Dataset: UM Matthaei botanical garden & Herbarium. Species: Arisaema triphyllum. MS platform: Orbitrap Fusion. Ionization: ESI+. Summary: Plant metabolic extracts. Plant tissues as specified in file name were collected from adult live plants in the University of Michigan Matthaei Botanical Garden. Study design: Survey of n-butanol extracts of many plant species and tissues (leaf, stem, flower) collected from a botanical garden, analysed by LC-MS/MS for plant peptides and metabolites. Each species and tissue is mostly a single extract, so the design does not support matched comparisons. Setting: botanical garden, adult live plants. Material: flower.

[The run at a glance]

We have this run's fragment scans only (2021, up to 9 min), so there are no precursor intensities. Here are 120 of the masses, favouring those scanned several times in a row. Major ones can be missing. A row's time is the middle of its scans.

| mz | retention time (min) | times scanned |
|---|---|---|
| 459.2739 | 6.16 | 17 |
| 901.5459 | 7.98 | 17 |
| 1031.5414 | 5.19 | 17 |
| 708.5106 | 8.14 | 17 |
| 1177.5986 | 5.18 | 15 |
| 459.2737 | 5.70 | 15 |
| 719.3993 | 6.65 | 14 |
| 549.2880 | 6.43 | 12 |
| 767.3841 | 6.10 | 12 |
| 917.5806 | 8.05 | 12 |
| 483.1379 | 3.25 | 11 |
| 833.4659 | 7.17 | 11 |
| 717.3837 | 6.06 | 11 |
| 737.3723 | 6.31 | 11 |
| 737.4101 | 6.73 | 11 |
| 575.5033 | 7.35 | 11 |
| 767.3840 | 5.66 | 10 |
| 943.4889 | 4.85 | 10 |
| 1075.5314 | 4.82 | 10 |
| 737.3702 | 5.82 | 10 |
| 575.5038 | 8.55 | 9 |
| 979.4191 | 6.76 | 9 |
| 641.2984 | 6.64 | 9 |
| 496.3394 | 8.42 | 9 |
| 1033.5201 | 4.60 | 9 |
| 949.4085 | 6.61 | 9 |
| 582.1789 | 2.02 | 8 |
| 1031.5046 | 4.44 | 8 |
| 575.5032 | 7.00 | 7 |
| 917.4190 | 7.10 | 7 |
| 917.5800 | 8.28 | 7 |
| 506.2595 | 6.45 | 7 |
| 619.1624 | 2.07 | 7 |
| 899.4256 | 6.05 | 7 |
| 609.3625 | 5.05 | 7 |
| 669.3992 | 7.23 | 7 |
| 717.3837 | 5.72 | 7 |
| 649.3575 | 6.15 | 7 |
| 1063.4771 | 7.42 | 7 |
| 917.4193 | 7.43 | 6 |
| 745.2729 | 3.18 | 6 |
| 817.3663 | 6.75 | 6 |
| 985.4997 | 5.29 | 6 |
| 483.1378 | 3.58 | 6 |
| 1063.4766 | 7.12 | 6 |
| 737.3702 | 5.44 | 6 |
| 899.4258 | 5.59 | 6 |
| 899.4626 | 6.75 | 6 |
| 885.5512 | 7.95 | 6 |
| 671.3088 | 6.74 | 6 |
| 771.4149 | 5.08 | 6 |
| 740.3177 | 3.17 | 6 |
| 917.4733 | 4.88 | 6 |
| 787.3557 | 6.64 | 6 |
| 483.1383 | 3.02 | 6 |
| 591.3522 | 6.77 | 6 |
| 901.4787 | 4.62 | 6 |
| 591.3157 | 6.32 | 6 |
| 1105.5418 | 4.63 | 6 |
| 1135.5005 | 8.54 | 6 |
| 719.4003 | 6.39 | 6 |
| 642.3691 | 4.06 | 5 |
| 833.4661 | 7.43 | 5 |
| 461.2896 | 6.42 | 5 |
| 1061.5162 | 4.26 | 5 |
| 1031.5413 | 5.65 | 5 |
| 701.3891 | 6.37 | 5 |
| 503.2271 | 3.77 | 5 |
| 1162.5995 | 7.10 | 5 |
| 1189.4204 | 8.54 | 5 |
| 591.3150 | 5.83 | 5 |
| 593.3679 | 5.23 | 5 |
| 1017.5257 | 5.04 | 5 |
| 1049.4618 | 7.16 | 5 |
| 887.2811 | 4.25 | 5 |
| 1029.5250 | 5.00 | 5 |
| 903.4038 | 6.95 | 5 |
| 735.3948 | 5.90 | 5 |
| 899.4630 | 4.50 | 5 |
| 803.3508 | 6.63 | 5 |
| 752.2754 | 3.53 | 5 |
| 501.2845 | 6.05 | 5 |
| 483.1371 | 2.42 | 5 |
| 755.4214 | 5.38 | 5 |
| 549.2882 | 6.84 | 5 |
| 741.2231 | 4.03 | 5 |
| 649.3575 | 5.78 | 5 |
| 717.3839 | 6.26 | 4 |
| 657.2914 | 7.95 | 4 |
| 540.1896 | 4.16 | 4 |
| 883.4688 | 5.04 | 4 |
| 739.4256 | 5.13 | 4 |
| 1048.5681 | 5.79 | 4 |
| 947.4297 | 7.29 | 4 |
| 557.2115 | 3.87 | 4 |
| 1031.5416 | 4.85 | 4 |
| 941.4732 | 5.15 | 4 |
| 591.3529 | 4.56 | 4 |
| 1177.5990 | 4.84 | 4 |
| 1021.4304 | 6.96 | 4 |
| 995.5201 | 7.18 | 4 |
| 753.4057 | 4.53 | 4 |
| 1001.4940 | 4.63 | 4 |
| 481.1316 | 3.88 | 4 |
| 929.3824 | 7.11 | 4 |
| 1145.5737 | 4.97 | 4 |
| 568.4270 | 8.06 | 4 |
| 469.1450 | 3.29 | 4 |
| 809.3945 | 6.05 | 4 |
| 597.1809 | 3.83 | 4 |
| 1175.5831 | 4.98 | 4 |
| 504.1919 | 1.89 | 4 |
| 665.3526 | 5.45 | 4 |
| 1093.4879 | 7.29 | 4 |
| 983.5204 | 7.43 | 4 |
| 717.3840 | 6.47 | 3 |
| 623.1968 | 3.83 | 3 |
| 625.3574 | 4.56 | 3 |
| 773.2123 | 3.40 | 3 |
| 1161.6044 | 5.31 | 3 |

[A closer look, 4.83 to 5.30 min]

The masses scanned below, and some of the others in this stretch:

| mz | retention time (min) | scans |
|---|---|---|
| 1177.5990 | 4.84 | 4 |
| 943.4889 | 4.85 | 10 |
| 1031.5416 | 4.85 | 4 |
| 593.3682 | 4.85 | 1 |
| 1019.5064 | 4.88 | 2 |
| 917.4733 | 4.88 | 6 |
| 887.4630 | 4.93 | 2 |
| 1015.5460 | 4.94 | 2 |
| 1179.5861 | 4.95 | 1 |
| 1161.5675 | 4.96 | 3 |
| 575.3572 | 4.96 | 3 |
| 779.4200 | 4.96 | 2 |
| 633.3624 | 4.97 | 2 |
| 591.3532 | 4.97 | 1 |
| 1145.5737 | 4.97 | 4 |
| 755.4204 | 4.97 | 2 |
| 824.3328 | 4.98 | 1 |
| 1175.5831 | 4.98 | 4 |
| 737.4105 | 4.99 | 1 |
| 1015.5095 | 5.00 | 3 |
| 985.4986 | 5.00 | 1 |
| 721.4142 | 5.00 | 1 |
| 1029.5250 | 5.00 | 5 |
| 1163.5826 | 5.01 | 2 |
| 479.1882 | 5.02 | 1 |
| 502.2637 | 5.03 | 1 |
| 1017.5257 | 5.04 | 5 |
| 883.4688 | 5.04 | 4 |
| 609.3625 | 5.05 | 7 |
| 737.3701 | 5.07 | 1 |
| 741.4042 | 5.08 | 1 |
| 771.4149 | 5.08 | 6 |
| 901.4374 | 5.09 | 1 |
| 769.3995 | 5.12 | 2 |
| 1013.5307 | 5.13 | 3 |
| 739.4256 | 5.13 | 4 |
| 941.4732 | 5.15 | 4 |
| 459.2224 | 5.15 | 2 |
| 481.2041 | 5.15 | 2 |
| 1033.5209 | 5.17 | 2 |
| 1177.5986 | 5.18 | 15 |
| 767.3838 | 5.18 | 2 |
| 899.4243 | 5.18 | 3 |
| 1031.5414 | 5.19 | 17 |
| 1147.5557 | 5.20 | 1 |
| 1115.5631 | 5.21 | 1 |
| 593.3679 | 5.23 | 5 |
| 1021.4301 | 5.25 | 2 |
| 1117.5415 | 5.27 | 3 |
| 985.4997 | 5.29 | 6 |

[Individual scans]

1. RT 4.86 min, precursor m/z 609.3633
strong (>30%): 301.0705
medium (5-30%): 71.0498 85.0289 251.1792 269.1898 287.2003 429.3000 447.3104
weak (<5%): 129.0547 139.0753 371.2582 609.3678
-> Likely formula C33H52O10 ([M+H]+, ion C33H53O10+). Class: Steroids and steroid derivatives.
Annotated peaks: 609.3678 C33H53O10+ precursor; 447.3104 C27H43O5+ (C6H10O5 lost); 429.3000 C27H41O4+ (C6H12O6 lost); 301.0705 C16H13O6+; 85.0289 C4H5O2+; 71.0498 C4H7O+

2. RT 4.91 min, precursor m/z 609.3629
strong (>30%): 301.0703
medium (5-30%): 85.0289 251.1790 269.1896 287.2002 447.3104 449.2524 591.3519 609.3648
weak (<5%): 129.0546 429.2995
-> Ion formula C33H53O10+; adduct and structure open.
Annotated peaks: 609.3648 C33H53O10+ precursor; 591.3519 C33H51O9+ (H2O lost); 449.2524 C25H37O7+ (C8H16O3 lost); 447.3104 C27H43O5+ (C6H10O5 lost); 429.2995 C27H41O4+ (C6H12O6 lost); 301.0703 C16H13O6+; 85.0289 C4H5O2+

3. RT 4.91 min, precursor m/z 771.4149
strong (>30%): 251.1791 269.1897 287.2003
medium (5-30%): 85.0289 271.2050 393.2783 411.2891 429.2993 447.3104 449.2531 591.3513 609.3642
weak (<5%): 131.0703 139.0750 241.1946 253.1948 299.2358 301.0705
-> Likely formula C39H62O15 ([M+H]+, ion C39H63O15+). Class: Steroids and steroid derivatives.
Chance of each structure for C39H62O15 [M+H]+: 14% CC1C2C(CC3C4CC=C5CC(OC6OC(CO)C(O)C(O)C6O)CC(O)C5(C)C4CCC32C)OC12CCC(C)(COC1OC(CO)C(O)C(O)C1O)O2; 86% none of these
Annotated peaks: 609.3642 C33H53O10+ (C6H10O5 lost); 591.3513 C33H51O9+ (C6H12O6 lost); 449.2531 C25H37O7+; 447.3104 C27H43O5+; 429.2993 C27H41O4+; 411.2891 C27H39O3+; 393.2783 C27H37O2+; 271.2050 C19H27O+; 241.1946 C18H25+; 131.0703 C6H11O3+; 85.0289 C4H5O2+

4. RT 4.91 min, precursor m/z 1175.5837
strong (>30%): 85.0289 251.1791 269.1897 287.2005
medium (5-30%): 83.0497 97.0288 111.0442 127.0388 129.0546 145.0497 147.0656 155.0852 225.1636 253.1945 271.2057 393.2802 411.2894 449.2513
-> Ion formula C57H91O25+; adduct and structure open.
Annotated peaks: 411.2894 C27H39O3+; 271.2057 C19H27O+; 253.1945 C19H25+; 225.1636 C17H21+; 155.0852 C12H11+; 147.0656 C6H11O4+; 111.0442 C6H7O2+; 97.0288 C5H5O2+; 85.0289 C4H5O2+; 83.0497 C5H7O+

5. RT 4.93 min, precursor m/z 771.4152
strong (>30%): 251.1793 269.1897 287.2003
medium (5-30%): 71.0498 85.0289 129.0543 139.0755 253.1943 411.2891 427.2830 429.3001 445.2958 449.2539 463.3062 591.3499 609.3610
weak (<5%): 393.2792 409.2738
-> Likely formula C39H62O15 ([M+H]+, ion C39H63O15+). Class: Steroids and steroid derivatives.
Chance of each structure for C39H62O15 [M+H]+: 14% CC1C2C(CC3C4CC=C5CC(OC6OC(CO)C(O)C(O)C6O)CC(O)C5(C)C4CCC32C)OC12CCC(C)(COC1OC(CO)C(O)C(O)C1O)O2; 86% none of these
Annotated peaks: 463.3062 C27H43O6+; 449.2539 C25H37O7+; 445.2958 C27H41O5+; 429.3001 C27H41O4+; 427.2830 C27H39O4+; 411.2891 C27H39O3+; 409.2738 C27H37O3+; 393.2792 C27H37O2+; 253.1943 C19H25+; 139.0755 C8H11O2+; 85.0289 C4H5O2+; 71.0498 C4H7O+

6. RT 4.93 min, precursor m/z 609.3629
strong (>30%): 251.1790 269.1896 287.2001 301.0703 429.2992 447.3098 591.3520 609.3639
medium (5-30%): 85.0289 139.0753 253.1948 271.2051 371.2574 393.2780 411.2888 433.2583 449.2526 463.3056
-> Ion formula C33H53O10+; adduct and structure open. Class: Steroids and steroid derivatives.
Annotated peaks: 609.3639 C33H53O10+ precursor; 591.3520 C33H51O9+ (H2O lost); 463.3056 C27H43O6+ (C6H10O4 lost); 449.2526 C25H37O7+ (C8H16O3 lost); 447.3098 C27H43O5+ (C6H10O5 lost); 433.2583 C25H37O6+ (C8H16O4 lost); 429.2992 C27H41O4+ (C6H12O6 lost); 411.2888 C27H39O3+ (C6H14O7 lost); 371.2574 C24H35O3+; 301.0703 C16H13O6+; 271.2051 C19H27O+; 253.1948 C19H25+; 139.0753 C8H11O2+; 85.0289 C4H5O2+

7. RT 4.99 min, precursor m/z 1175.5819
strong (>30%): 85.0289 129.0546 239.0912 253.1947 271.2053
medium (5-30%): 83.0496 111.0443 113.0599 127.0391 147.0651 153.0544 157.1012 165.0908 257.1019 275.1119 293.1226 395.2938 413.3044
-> Ion formula C57H91O25+; adduct and structure open.
Annotated peaks: 413.3044 C27H41O3+; 395.2938 C27H39O2+; 293.1226 C12H21O8+; 275.1119 C12H19O7+; 271.2053 C19H27O+; 257.1019 C12H17O6+; 253.1947 C19H25+; 239.0912 C12H15O5+; 165.0908 C10H13O2+; 157.1012 C12H13+; 153.0544 C8H9O3+; 147.0651 C6H11O4+; 113.0599 C6H9O2+; 111.0443 C6H7O2+; 85.0289 C4H5O2+; 83.0496 C5H7O+

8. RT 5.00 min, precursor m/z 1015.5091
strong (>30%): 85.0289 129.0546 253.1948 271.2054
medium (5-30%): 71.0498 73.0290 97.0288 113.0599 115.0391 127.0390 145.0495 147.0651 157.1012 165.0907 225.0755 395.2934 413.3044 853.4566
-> Tentatively C=C(CCC1(O)OC2CC3C4CC=C5CC(OC6OC(CO)C(OC7OCC(O)C(O)C7O)C(O)C6OC6OC(C)C(O)C(O)C6O)CCC5(C)C4CCC3(C)C2C1C)COC1OC(CO)C(O)C(O)C1O or a related isomer (C50H80O22, [M+H-H2O]+). Class: Steroids and steroid derivatives.
Chance of each structure for C50H80O22 [M+H-H2O]+: 26% C=C(CCC1(O)OC2CC3C4CC=C5CC(OC6OC(CO)C(OC7OCC(O)C(O)C7O)C(O)C6OC6OC(C)C(O)C(O)C6O)CCC5(C)C4CCC3(C)C2C1C)COC1OC(CO)C(O)C(O)C1O; 74% none of these
Annotated peaks: 853.4566 C44H69O16+ (C6H10O5 lost); 413.3044 C27H41O3+; 395.2934 C27H39O2+; 271.2054 C19H27O+; 253.1948 C19H25+; 225.0755 C11H13O5+; 165.0907 C10H13O2+; 157.1012 C12H13+; 147.0651 C6H11O4+; 115.0391 C5H7O3+; 113.0599 C6H9O2+; 97.0288 C5H5O2+; 85.0289 C4H5O2+; 73.0290 C3H5O2+; 71.0498 C4H7O+

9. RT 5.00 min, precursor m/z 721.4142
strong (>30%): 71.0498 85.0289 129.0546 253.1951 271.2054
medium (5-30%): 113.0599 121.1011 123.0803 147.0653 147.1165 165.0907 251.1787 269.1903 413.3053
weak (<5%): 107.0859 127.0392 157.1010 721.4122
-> Likely formula C39H60O12 ([M+H]+, ion C39H61O12+). Class: Steroids and steroid derivatives.
Annotated peaks: 721.4122 C39H61O12+ precursor; 413.3053 C27H41O3+; 271.2054 C19H27O+; 253.1951 C19H25+; 165.0907 C10H13O2+; 157.1010 C12H13+; 147.1165 C11H15+; 147.0653 C6H11O4+; 123.0803 C8H11O+; 121.1011 C9H13+; 113.0599 C6H9O2+; 85.0289 C4H5O2+; 71.0498 C4H7O+

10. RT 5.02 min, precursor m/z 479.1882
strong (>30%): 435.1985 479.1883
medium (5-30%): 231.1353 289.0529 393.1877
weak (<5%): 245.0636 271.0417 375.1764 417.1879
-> Likely formula C22H32O10 ([M+Na]+, ion C22H32NaO10+).
Chance of each structure for C22H32O10 [M+Na]+: 16% CC1=CC(=O)CC(C)(C)C1C=CC(C)OC1OC(COC(=O)CC(=O)O)C(O)C(O)C1O (in silico); 84% none of these
Annotated peaks: 479.1883 C22H32NaO10+ precursor; 435.1985 C21H32NaO8+ (CO2 lost); 417.1879 C21H30NaO7+ (CH2O3 lost); 393.1877 C19H30NaO7+ (C3H2O3 lost); 289.0529 C9H14NaO9+ (C13H18O lost); 271.0417 C9H12NaO8+; 231.1353 C13H20NaO2+

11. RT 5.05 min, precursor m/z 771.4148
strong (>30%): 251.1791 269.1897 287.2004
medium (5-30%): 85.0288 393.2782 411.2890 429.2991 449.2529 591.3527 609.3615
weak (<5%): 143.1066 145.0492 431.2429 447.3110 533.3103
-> Likely formula C39H62O15 ([M+H]+, ion C39H63O15+). Class: Steroids and steroid derivatives.
Chance of each structure for C39H62O15 [M+H]+: 14% CC1C2C(CC3C4CC=C5CC(OC6OC(CO)C(O)C(O)C6O)CC(O)C5(C)C4CCC32C)OC12CCC(C)(COC1OC(CO)C(O)C(O)C1O)O2; 86% none of these
Annotated peaks: 609.3615 C33H53O10+ (C6H10O5 lost); 591.3527 C33H51O9+ (C6H12O6 lost); 449.2529 C25H37O7+; 447.3110 C27H43O5+; 429.2991 C27H41O4+; 411.2890 C27H39O3+; 393.2782 C27H37O2+; 143.1066 C8H15O2+; 85.0288 C4H5O2+

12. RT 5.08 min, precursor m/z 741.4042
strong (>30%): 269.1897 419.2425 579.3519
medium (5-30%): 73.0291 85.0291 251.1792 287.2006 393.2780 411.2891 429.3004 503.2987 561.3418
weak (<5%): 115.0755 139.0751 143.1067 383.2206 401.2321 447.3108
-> Likely formula C38H60O14 ([M+H]+, ion C38H61O14+). Class: Steroids and steroid derivatives.
Annotated peaks: 579.3519 C32H51O9+ (C6H10O5 lost); 561.3418 C32H49O8+ (C6H12O6 lost); 429.3004 C27H41O4+; 419.2425 C24H35O6+; 411.2891 C27H39O3+; 401.2321 C24H33O5+; 393.2780 C27H37O2+; 85.0291 C4H5O2+; 73.0291 C3H5O2+

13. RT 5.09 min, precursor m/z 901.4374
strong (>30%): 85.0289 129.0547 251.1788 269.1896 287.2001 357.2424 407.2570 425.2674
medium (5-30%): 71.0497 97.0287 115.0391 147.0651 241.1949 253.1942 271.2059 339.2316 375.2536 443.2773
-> Small ions: 147.0651 C6H11O4+, 115.0391 C5H7O3+, 97.0287 C5H5O2+, 85.0289 C4H5O2+.

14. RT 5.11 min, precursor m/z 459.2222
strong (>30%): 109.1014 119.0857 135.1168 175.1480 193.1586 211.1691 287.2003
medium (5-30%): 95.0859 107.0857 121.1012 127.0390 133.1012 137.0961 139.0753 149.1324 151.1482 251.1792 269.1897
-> Tentatively CC1=CC(=O)CC(C)(C)C1CCC(C)OC1OC(COC(=O)CC(=O)O)C(O)C(O)C1O or a related isomer (C22H34O10, [M+H]+).
Annotated peaks: 211.1691 C13H23O2+; 193.1586 C13H21O+; 175.1480 C13H19+; 151.1482 C11H19+; 149.1324 C11H17+; 139.0753 C8H11O2+; 137.0961 C9H13O+; 135.1168 C10H15+; 133.1012 C10H13+; 121.1012 C9H13+; 119.0857 C9H11+; 109.1014 C8H13+; 107.0857 C8H11+; 95.0859 C7H11+

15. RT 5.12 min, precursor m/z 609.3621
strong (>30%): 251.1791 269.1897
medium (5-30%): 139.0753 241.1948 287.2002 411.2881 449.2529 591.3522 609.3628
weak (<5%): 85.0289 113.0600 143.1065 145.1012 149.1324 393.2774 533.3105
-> Level 3: related to the [M+H]+ ion of (1beta,3beta,9xi,11alpha,14xi)-1,3,11-Trihydroxyfurosta-5,20(22),25-trien-27-yl beta-D-glucopyranoside, C=C(CCC1=C(C)C2C(CC3C4CC=C5CC(O)CC(O)C5(C)C4C(O)CC32C)O1)COC1OC(CO)C(O)C(O)C1O, with +H2 (+2.0157 Da). Formula C33H52O10, [M+H]+. The link is tentative.
Annotated peaks: 609.3628 C33H53O10+ precursor; 411.2881 C27H39O3+ (C6H14O7 lost); 241.1948 C18H25+; 149.1324 C11H17+; 145.1012 C11H13+; 139.0753 C8H11O2+; 113.0600 C6H9O2+; 85.0289 C4H5O2+

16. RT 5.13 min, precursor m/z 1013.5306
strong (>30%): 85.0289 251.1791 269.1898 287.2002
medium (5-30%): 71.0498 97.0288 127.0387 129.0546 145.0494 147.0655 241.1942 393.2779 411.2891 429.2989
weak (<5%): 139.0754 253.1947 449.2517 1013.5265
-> Tentatively CC1CCC2(OC1)OC1CC3C4CC=C5CC(OC6OC(CO)C(OC7OC(CO)C(O)C(O)C7OC7OC(C)C(O)C(O)C7O)C(O)C6OC6OC(C)C(O)C(O)C6O)CCC5(C)C4CCC3(C)C1C2C or a related isomer (C51H82O21, [M+H-H2O]+). Class: Steroids and steroid derivatives.
Annotated peaks: 1013.5265 C51H81O20+ precursor; 429.2989 C27H41O4+; 411.2891 C27H39O3+; 393.2779 C27H37O2+; 253.1947 C19H25+; 241.1942 C18H25+; 147.0655 C6H11O4+; 139.0754 C8H11O2+; 97.0288 C5H5O2+; 85.0289 C4H5O2+; 71.0498 C4H7O+

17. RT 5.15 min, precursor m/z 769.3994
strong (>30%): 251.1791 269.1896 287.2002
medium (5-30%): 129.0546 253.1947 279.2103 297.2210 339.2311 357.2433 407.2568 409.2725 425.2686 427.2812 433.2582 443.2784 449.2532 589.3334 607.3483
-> Ion formula C39H61O15+; adduct and structure open.
Annotated peaks: 607.3483 C33H51O10+ (C6H10O5 lost); 449.2532 C25H37O7+; 443.2784 C27H39O5+; 433.2582 C25H37O6+; 425.2686 C27H37O4+; 409.2725 C27H37O3+; 407.2568 C27H35O3+; 357.2433 C23H33O3+; 339.2311 C23H31O2+; 297.2210 C21H29O+; 279.2103 C21H27+; 253.1947 C19H25+

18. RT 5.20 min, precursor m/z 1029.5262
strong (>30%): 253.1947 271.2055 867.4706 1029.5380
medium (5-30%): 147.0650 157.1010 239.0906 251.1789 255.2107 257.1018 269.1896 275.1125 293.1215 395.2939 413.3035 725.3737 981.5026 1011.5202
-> Tentatively CC1=C(CCC(C)COC2OC(CO)C(O)C(O)C2O)OC2CC3C4CC=C5CC(OC6OC(CO)C(OC7OC(CO)C(O)C(O)C7O)C(O)C6OC6OC(C)C(O)C(O)C6O)CCC5(C)C4CCC3(C)C12 or a related isomer (C51H82O22, [M+H-H2O]+).
Annotated peaks: 1029.5380 C51H81O21+ precursor; 981.5026 C50H77O19+ (CH4O2 lost); 725.3737 C37H57O14+; 395.2939 C27H39O2+; 275.1125 C12H19O7+; 271.2055 C19H27O+; 257.1018 C12H17O6+; 255.2107 C19H27+; 253.1947 C19H25+; 239.0906 C12H15O5+; 157.1010 C12H13+; 147.0650 C6H11O4+

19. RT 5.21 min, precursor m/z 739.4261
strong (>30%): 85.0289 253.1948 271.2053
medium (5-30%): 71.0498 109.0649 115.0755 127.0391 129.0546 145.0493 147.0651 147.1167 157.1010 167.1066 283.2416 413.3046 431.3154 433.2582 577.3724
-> Likely formula C39H62O13 ([M+H]+, ion C39H63O13+).
Chance of each structure: 9% Funkioside C, CC1CCC2(OC1)OC1CC3C4CC=C5CC(OC6OC(CO)C(OC7OC(CO)C(O)C(O)C7O)C(O)C6O)CCC5(C)C4CCC3(C)C1C2C as [M+H]+; 8% CC(CCC1(O)OC2CC3C4CC=C5CC(OC6OC(CO)C(O)C(O)C6O)CCC5(C)C4CCC3(C)C2C1C)COC1OC(CO)C(O)C(O)C1O as [M+H-H2O]+; 5% Melongoside F, CC1CCC2(OC1)OC1CC3C4CC=C5CC(OC6OC(CO)C(O)C(O)C6OC6OC(CO)C(O)C(O)C6O)CCC5(C)C4CCC3(C)C1C2C as [M+H]+; 78% none of these
Annotated peaks: 577.3724 C33H53O8+ (C6H10O5 lost); 433.2582 C25H37O6+; 431.3154 C27H43O4+; 413.3046 C27H41O3+; 283.2416 C21H31+; 271.2053 C19H27O+; 253.1948 C19H25+; 167.1066 C10H15O2+; 157.1010 C12H13+; 147.1167 C11H15+; 147.0651 C6H11O4+; 115.0755 C6H11O2+; 109.0649 C7H9O+; 85.0289 C4H5O2+; 71.0498 C4H7O+

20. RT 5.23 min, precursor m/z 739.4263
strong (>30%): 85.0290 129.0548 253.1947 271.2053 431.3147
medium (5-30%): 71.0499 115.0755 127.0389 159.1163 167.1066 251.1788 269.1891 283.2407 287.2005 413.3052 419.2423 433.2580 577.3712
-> Likely formula C39H62O13 ([M+H]+, ion C39H63O13+).
Chance of each structure: 9% Funkioside C, CC1CCC2(OC1)OC1CC3C4CC=C5CC(OC6OC(CO)C(OC7OC(CO)C(O)C(O)C7O)C(O)C6O)CCC5(C)C4CCC3(C)C1C2C as [M+H]+; 8% CC(CCC1(O)OC2CC3C4CC=C5CC(OC6OC(CO)C(O)C(O)C6O)CCC5(C)C4CCC3(C)C2C1C)COC1OC(CO)C(O)C(O)C1O as [M+H-H2O]+; 5% Melongoside F, CC1CCC2(OC1)OC1CC3C4CC=C5CC(OC6OC(CO)C(O)C(O)C6OC6OC(CO)C(O)C(O)C6O)CCC5(C)C4CCC3(C)C1C2C as [M+H]+; 78% none of these
Annotated peaks: 433.2580 C25H37O6+; 431.3147 C27H43O4+; 419.2423 C24H35O6+; 413.3052 C27H41O3+; 271.2053 C19H27O+; 253.1947 C19H25+; 167.1066 C10H15O2+; 159.1163 C12H15+; 115.0755 C6H11O2+; 85.0290 C4H5O2+; 71.0499 C4H7O+

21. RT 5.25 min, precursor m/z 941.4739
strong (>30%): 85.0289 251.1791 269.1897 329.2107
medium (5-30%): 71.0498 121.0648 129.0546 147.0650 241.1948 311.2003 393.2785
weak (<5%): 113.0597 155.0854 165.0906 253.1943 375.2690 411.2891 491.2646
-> Ion formula probably C47H73O19+.
Annotated peaks: 491.2646 C27H39O8+; 411.2891 C27H39O3+; 393.2785 C27H37O2+; 375.2690 C27H35O+; 329.2107 C21H29O3+; 311.2003 C21H27O2+; 253.1943 C19H25+; 241.1948 C18H25+; 155.0854 C12H11+; 147.0650 C6H11O4+; 121.0648 C8H9O+; 85.0289 C4H5O2+; 71.0498 C4H7O+

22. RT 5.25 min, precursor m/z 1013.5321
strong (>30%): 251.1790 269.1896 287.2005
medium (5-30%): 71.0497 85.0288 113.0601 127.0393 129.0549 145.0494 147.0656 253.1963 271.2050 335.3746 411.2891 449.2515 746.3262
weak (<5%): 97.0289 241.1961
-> Tentatively CC1CCC2(OC1)OC1CC3C4CC=C5CC(OC6OC(CO)C(OC7OC(CO)C(O)C(O)C7OC7OC(C)C(O)C(O)C7O)C(O)C6OC6OC(C)C(O)C(O)C6O)CCC5(C)C4CCC3(C)C1C2C or a related isomer (C51H82O21, [M+H-H2O]+). Class: Steroids and steroid derivatives.
Annotated peaks: 411.2891 C27H39O3+; 271.2050 C19H27O+; 241.1961 C18H25+; 147.0656 C6H11O4+; 113.0601 C6H9O2+; 97.0289 C5H5O2+; 85.0288 C4H5O2+; 71.0497 C4H7O+

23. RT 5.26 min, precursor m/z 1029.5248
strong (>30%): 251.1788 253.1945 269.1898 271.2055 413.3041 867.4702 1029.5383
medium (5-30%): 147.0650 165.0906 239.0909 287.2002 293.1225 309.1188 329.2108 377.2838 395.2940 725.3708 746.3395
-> Tentatively CC1=C(CCC(C)COC2OC(CO)C(O)C(O)C2O)OC2CC3C4CC=C5CC(OC6OC(CO)C(OC7OC(CO)C(O)C(O)C7O)C(O)C6OC6OC(C)C(O)C(O)C6O)CCC5(C)C4CCC3(C)C12 or a related isomer (C51H82O22, [M+H-H2O]+). Class: Steroids and steroid derivatives.
Annotated peaks: 1029.5383 C51H81O21+ precursor; 413.3041 C27H41O3+; 395.2940 C27H39O2+; 377.2838 C27H37O+; 329.2108 C21H29O3+; 309.1188 C12H21O9+; 293.1225 C12H21O8+; 271.2055 C19H27O+; 253.1945 C19H25+; 239.0909 C12H15O5+; 165.0906 C10H13O2+; 147.0650 C6H11O4+

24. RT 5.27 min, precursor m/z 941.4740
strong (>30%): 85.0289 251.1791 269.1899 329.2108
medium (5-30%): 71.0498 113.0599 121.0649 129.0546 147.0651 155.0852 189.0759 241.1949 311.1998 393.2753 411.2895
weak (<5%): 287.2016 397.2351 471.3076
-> Ion formula probably C47H73O19+. Class: Steroids and steroid derivatives.
Annotated peaks: 411.2895 C27H39O3+; 329.2108 C21H29O3+; 311.1998 C21H27O2+; 241.1949 C18H25+; 189.0759 C8H13O5+; 155.0852 C12H11+; 147.0651 C6H11O4+; 121.0649 C8H9O+; 113.0599 C6H9O2+; 85.0289 C4H5O2+; 71.0498 C4H7O+

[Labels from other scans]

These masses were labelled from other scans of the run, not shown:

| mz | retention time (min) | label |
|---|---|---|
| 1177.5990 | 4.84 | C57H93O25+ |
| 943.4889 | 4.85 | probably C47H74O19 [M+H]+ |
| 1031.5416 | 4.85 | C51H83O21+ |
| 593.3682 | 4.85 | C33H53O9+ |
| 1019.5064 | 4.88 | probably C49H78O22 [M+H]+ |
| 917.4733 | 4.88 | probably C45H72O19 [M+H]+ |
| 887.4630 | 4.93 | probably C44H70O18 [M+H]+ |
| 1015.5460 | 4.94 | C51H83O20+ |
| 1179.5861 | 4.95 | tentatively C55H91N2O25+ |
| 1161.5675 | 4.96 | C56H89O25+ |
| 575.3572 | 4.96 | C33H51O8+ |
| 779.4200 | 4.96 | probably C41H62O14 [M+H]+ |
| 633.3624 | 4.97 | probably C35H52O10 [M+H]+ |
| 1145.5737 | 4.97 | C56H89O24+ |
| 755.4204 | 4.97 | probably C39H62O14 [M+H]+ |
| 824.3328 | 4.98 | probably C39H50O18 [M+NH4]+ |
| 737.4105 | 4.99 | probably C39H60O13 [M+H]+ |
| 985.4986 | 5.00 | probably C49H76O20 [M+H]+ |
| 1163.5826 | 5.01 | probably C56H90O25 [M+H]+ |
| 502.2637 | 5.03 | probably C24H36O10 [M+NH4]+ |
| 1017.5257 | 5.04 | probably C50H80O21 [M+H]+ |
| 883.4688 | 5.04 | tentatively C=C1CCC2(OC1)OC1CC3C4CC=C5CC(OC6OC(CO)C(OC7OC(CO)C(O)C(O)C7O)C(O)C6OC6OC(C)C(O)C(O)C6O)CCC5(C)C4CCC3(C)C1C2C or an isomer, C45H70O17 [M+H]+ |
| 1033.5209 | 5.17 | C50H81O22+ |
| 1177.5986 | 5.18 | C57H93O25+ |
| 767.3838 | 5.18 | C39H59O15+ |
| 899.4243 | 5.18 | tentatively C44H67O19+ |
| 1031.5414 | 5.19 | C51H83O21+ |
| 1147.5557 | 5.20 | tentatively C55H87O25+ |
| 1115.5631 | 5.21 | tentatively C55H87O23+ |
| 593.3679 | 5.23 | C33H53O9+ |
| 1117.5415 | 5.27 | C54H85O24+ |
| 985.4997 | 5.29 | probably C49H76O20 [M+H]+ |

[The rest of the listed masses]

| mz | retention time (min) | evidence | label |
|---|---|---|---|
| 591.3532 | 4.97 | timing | probably [M+H-H2O]+ of the molecule that gives 609.3625 (C33H52O10) |
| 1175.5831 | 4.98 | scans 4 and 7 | C57H91O25+ |
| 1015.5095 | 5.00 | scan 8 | tentatively C=C(CCC1(O)OC2CC3C4CC=C5CC(OC6OC(CO)C(OC7OCC(O)C(O)C7O)C(O)C6OC6OC(C)C(O)C(O)C6O)CCC5(C)C4CCC3(C)C2C1C)COC1OC(CO)C(O)C(O)C1O or an isomer, C50H80O22 [M+H-H2O]+ |
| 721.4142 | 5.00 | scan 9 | probably C39H60O12 [M+H]+ |
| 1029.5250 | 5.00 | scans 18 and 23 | tentatively CC1=C(CCC(C)COC2OC(CO)C(O)C(O)C2O)OC2CC3C4CC=C5CC(OC6OC(CO)C(OC7OC(CO)C(O)C(O)C7O)C(O)C6OC6OC(C)C(O)C(O)C6O)CCC5(C)C4CCC3(C)C12 or an isomer, C51H82O22 [M+H-H2O]+ |
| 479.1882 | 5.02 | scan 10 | probably C22H32O10 [M+Na]+ |
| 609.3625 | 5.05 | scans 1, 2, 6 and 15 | probably C33H52O10 [M+H]+ |
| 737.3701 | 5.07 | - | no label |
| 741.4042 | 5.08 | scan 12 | probably C38H60O14 [M+H]+ |
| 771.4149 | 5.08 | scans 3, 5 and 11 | probably C39H62O15 [M+H]+ |
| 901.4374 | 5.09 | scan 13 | no label |
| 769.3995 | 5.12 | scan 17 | C39H61O15+ |
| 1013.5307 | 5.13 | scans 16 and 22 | tentatively CC1CCC2(OC1)OC1CC3C4CC=C5CC(OC6OC(CO)C(OC7OC(CO)C(O)C(O)C7OC7OC(C)C(O)C(O)C7O)C(O)C6OC6OC(C)C(O)C(O)C6O)CCC5(C)C4CCC3(C)C1C2C or an isomer, C51H82O21 [M+H-H2O]+ |
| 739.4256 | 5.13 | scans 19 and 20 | probably C39H62O13 [M+H]+ |
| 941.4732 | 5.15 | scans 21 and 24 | tentatively C47H73O19+ |
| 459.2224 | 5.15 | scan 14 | tentatively CC1=CC(=O)CC(C)(C)C1CCC(C)OC1OC(COC(=O)CC(=O)O)C(O)C(O)C1O or an isomer, C22H34O10 [M+H]+ |
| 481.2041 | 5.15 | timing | probably [M+Na]+ of the molecule that gives 459.2224 (C22H34O10) |
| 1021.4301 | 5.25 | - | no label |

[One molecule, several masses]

- At 5.05 min, 2 masses probably come from one molecule, C33H52O10: 609.3625 [M+H]+ and 591.3532 [M+H-H2O]+.
- At 5.15 min, 2 masses probably come from one molecule, tentatively CC1=CC(=O)CC(C)(C)C1CCC(C)OC1OC(COC(=O)CC(=O)O)C(O)C(O)C1O or an isomer (C22H34O10): 459.2224 [M+H]+ and 481.2041 [M+Na]+.